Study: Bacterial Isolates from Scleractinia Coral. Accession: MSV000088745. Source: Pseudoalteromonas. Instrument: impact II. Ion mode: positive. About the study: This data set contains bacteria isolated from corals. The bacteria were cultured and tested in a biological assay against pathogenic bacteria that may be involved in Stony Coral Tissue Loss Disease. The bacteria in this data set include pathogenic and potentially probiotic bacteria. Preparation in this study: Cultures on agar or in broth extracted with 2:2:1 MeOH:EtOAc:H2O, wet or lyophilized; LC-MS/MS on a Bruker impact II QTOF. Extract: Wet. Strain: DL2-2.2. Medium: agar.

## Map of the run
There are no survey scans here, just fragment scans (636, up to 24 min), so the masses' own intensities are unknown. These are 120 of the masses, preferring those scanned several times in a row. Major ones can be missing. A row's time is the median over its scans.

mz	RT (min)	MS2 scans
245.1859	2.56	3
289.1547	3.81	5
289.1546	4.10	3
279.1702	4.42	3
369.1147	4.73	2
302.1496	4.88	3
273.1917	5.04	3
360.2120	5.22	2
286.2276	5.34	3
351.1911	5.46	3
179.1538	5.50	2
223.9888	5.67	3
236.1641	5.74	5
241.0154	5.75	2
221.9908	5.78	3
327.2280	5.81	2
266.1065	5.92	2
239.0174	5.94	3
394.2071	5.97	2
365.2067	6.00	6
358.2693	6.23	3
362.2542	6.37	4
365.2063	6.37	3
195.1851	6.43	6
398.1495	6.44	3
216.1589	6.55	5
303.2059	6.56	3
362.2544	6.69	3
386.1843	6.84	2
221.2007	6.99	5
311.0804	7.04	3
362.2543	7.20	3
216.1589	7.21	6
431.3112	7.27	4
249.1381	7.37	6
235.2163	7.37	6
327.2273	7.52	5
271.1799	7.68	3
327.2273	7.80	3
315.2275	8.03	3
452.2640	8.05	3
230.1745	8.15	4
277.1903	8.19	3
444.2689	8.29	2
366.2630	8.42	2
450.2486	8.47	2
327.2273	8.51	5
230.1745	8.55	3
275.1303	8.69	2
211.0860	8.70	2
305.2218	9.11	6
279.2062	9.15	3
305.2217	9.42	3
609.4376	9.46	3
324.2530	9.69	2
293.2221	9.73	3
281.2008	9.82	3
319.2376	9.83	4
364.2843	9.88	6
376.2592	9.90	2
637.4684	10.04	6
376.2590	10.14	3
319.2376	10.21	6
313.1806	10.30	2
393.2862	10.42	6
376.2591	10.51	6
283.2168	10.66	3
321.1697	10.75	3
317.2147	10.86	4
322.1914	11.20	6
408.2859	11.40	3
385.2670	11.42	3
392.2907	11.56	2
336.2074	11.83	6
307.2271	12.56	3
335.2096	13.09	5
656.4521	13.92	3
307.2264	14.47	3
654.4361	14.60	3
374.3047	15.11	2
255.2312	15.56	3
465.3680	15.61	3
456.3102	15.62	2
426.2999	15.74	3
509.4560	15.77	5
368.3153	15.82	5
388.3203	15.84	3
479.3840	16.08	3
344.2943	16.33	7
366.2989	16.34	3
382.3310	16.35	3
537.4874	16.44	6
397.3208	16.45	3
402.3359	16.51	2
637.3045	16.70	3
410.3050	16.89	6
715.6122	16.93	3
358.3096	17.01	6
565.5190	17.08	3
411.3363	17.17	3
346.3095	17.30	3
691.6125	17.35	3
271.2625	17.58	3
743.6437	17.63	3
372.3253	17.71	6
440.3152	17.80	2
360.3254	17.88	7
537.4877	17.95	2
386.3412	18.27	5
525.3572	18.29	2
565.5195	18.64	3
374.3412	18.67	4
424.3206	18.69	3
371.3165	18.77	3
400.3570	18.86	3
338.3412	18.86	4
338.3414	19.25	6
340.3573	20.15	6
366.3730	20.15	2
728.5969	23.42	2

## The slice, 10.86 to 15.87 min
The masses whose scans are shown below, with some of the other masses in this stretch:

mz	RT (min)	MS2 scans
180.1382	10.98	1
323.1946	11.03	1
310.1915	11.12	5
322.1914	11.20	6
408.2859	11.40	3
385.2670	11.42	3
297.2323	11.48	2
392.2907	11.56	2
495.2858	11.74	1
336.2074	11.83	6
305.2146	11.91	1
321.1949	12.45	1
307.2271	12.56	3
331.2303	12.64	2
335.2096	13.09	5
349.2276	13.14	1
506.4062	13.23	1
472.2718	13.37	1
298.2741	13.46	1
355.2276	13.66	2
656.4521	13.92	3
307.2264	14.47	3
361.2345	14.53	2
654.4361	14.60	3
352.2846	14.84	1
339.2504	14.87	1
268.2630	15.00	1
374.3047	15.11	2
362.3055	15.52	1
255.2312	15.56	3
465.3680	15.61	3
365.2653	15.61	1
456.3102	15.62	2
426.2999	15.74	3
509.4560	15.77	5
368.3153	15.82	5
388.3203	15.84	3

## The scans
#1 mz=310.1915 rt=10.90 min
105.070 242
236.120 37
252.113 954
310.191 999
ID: Tentative composition C19H24N3O+. (p = 0.59).
Fragment ions:
- 310.191: C19H24N3O+ precursor
- 252.113: C15H14N3O+ (C4H10 lost)
- 105.070: C8H9+

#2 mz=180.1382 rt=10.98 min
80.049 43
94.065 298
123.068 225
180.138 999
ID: Composition C11H18NO+; not identified further. (p = 0.98).
Fragment ions:
- 180.138: C11H18NO+ precursor
- 123.068: C7H9NO+•
- 94.065: C6H8N+ (C5H10O lost)
- 80.049: C5H6N+

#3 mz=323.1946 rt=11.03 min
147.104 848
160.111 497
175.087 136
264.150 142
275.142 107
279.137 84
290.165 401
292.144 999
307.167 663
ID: Tentative composition C20H24N3O+. What was isolated is the M+1 isotope of that ion. (p = 0.88)

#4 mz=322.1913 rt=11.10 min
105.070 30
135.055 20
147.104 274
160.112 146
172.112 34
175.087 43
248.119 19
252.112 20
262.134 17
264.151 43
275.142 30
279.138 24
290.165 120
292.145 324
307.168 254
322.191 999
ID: Tentative: Cycloprodigiosin (C20H23N3O, [M+H]+), c12c(C)[nH]c(C=C3N=C(c4ccc[nH]4)C=C3OC)c1C(C)CCC2, or a close isomer. Class: Organoheterocyclic compounds / Pyrroles.
Fragment ions:
- 322.191: C20H24N3O+ precursor
- 307.168: C19H21N3O+•
- 292.145: C18H18N3O+ (C2H6 lost)
- 290.165: C19H20N3+ (CH4O lost)
- 264.151: C19H20O+•
- 262.134: C17H16N3+ (C3H8O lost)
- 252.112: C15H14N3O+ (C5H10 lost)
- 175.087: C10H11N2O+
- 172.112: C12H14N+
- 160.112: C11H14N+
- 147.104: C10H13N+•
- 135.055: C7H7N2O+

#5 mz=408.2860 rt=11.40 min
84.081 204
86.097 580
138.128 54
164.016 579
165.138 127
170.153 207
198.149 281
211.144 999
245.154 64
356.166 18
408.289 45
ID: Low-mass fragments fit 170.153 C10H20NO+, 165.138 C10H17N2+, 138.128 C9H16N+, 86.097 C5H12N+, 84.081 C5H10N+. Formula: undetermined. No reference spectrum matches.

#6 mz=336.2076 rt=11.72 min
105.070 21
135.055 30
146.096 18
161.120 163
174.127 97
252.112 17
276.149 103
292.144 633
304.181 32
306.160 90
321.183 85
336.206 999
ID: Tentatively CCc1[nH]c(C=C2N=C(c3ccc[nH]3)C=C2OC)c2c1CCCC2C or a related isomer (C21H25N3O, [M+H]+). (p = 0.51). Class: Pyrroles.
Fragment ions:
- 336.206: C21H26N3O+ precursor
- 321.183: C20H23N3O+•
- 306.160: C19H20N3O+ (C2H6 lost)
- 304.181: C20H22N3+ (CH4O lost)
- 292.144: C18H18N3O+ (C3H8 lost)
- 276.149: C18H18N3+ (C3H8O lost)
- 174.127: C12H16N+
- 161.120: C11H15N+•
- 135.055: C7H7N2O+
Structure candidates for C21H25N3O [M+H]+, most likely first:
- 17% CCc1[nH]c(C=C2N=C(c3ccc[nH]3)C=C2OC)c2c1CCCC2C
- 12% CCC1CCCc2c(C)[nH]c(C=c3[nH]c(=C4C=CC=N4)cc3OC)c21 (in silico)
- 71% something else

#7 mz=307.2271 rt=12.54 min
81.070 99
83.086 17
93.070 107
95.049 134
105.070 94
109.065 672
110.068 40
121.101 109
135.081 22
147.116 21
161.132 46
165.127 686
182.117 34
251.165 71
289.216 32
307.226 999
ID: Composition C19H31O3+; not identified further. (p = 1.00).
Fragment ions:
- 307.226: C19H31O3+ precursor
- 289.216: C19H29O2+ (H2O lost)
- 251.165: C15H23O3+ (C4H8 lost)
- 165.127: C11H17O+
- 161.132: C12H17+
- 121.101: C9H13+
- 109.065: C7H9O+
- 105.070: C8H9+
- 95.049: C6H7O+
- 93.070: C7H9+
- 81.070: C6H9+

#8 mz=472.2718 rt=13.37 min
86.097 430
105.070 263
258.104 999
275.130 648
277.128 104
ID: Low-mass fragments fit 105.070 C8H9+, 86.097 C5H12N+. Formula: undetermined. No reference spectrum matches.

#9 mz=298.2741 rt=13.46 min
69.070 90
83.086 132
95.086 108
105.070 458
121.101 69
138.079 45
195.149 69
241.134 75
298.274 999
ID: Composition C18H36NO2+; not identified further. (p = 0.95).
Fragment ions:
- 298.274: C18H36NO2+ precursor
- 121.101: C9H13+
- 105.070: C8H9+
- 95.086: C7H11+
- 83.086: C6H11+
- 69.070: C5H9+

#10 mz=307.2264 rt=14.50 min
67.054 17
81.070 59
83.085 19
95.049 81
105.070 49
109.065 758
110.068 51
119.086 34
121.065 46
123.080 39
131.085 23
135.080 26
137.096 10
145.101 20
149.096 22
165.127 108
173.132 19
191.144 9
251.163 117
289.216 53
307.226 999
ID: Composition C19H31O3+; not identified further. (p = 1.00).
Fragment ions:
- 307.226: C19H31O3+ precursor
- 289.216: C19H29O2+ (H2O lost)
- 251.163: C15H23O3+ (C4H8 lost)
- 165.127: C11H17O+
- 123.080: C8H11O+
- 121.065: C8H9O+
- 119.086: C9H11+
- 109.065: C7H9O+
- 105.070: C8H9+
- 95.049: C6H7O+
- 81.070: C6H9+

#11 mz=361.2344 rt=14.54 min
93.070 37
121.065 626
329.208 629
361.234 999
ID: Ion C20H34NaO4+, likely [M+Na]+ of C20H34O4; structure open. (p = 0.89).
Fragment ions:
- 361.234: C20H34NaO4+ precursor
- 329.208: C19H30NaO3+ (CH4O lost)
- 121.065: C8H9O+
- 93.070: C7H9+

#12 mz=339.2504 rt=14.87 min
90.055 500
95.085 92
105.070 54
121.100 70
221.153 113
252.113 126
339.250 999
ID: Low-mass fragments fit 121.100 C9H13+, 105.070 C8H9+, 95.085 C7H11+, 90.055 C3H8NO2+. Formula: undetermined. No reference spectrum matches.

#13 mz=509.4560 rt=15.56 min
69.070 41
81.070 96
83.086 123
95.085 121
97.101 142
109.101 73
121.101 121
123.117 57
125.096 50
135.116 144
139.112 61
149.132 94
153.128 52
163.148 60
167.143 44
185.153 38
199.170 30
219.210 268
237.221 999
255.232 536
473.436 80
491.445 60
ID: Composition C32H61O4+; not identified further. (p = 0.99).
Fragment ions:
- 491.445: C32H59O3+ (H2O lost)
- 473.436: C32H57O2+ (2 H2O lost)
- 255.232: C16H31O2+
- 237.221: C16H29O+
- 219.210: C16H27+
- 167.143: C11H19O+
- 163.148: C12H19+
- 153.128: C10H17O+
- 149.132: C11H17+
- 139.112: C9H15O+
- 135.116: C10H15+
- 125.096: C8H13O+
- 123.117: C9H15+
- 121.101: C9H13+
- 109.101: C8H13+
- 97.101: C7H13+
- 95.085: C7H11+
- 83.086: C6H11+
- 81.070: C6H9+
- 69.070: C5H9+

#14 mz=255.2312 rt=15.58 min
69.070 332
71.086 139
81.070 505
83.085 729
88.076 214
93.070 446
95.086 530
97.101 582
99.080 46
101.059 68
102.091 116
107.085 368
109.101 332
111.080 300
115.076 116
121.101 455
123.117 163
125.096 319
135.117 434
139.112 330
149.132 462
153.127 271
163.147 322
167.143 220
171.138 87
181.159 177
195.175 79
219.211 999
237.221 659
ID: Composition C16H31O2+; not identified further. (p = 1.00).
Fragment ions:
- 237.221: C16H29O+ (H2O lost)
- 219.211: C16H27+ (2 H2O lost)
- 195.175: C13H23O+ (C3H8O lost)
- 181.159: C12H21O+ (C4H10O lost)
- 171.138: C10H19O2+ (C6H12 lost)
- 167.143: C11H19O+ (C5H12O lost)
- 153.127: C10H17O+
- 139.112: C9H15O+
- 135.117: C10H15+
- 125.096: C8H13O+
- 123.117: C9H15+
- 121.101: C9H13+
- 115.076: C6H11O2+
- 111.080: C7H11O+
- 109.101: C8H13+
- 107.085: C8H11+
- 101.059: C5H9O2+
- 99.080: C6H11O+
- 97.101: C7H13+
- 95.086: C7H11+
- 93.070: C7H9+
- 83.085: C6H11+
- 81.070: C6H9+
- 71.086: C5H11+
- 69.070: C5H9+

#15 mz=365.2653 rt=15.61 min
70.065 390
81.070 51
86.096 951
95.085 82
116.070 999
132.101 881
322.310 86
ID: Low-mass fragments fit 132.101 C6H14NO2+, 116.070 C5H10NO2+, 95.085 C7H11+, 86.096 C5H12N+, 81.070 C6H9+, 70.065 C4H8N+. Formula: undetermined. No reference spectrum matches.

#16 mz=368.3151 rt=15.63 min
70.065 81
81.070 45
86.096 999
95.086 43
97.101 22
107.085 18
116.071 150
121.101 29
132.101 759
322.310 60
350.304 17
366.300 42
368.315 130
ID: [M+H]+ of FA 16:1 amide of leucine, C22H41NO3; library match, given at the level the spectrum supports. Compound class: N-acyl amide.
Fragment ions:
- 368.315: C22H42NO3+ precursor
- 350.304: C22H40NO2+ (H2O lost)
- 322.310: C21H40NO+ (CH2O2 lost)
- 132.101: C6H14NO2+
- 121.101: C9H13+
- 107.085: C8H11+
- 97.101: C7H13+
- 95.086: C7H11+
- 86.096: C5H12N+
- 81.070: C6H9+

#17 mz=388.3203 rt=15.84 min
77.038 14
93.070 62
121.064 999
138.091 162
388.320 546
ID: Ion C25H42NO2+, likely [M+H]+ of C25H41NO2; structure open. (p = 0.83). Class: Phenols.
Fragment ions:
- 388.320: C25H42NO2+ precursor
- 138.091: C8H12NO+
- 121.064: C8H9O+
- 93.070: C7H9+

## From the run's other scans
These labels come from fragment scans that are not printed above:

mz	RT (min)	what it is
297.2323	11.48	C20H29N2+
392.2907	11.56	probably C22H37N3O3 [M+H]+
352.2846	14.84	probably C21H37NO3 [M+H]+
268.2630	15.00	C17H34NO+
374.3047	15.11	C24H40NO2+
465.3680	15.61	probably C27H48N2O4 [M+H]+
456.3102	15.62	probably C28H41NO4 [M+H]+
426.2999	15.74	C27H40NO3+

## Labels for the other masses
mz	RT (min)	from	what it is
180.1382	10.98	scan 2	C11H18NO+
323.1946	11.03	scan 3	perhaps an isotope peak of C20H24N3O+
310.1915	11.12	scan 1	tentatively C19H24N3O+
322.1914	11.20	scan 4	tentatively Cycloprodigiosin or an isomer, C20H23N3O [M+H]+
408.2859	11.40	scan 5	unlabelled
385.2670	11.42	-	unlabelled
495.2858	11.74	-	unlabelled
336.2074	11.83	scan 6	tentatively CCc1[nH]c(C=C2N=C(c3ccc[nH]3)C=C2OC)c2c1CCCC2C or an isomer, C21H25N3O [M+H]+
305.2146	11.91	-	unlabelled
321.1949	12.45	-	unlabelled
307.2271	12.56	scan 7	C19H31O3+
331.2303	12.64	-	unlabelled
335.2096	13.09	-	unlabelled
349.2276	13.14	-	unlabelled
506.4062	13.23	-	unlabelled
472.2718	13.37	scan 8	unlabelled
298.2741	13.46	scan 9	C18H36NO2+
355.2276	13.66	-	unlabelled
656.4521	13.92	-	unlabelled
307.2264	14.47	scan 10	C19H31O3+
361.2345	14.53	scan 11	probably C20H34O4 [M+Na]+
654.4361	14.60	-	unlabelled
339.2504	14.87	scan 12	unlabelled
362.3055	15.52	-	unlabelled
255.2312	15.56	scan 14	C16H31O2+
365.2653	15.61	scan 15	unlabelled
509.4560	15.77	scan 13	C32H61O4+
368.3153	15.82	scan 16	putatively FA 16:1 amide of leucine, C22H41NO3 [M+H]+
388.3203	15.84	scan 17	probably C25H41NO2 [M+H]+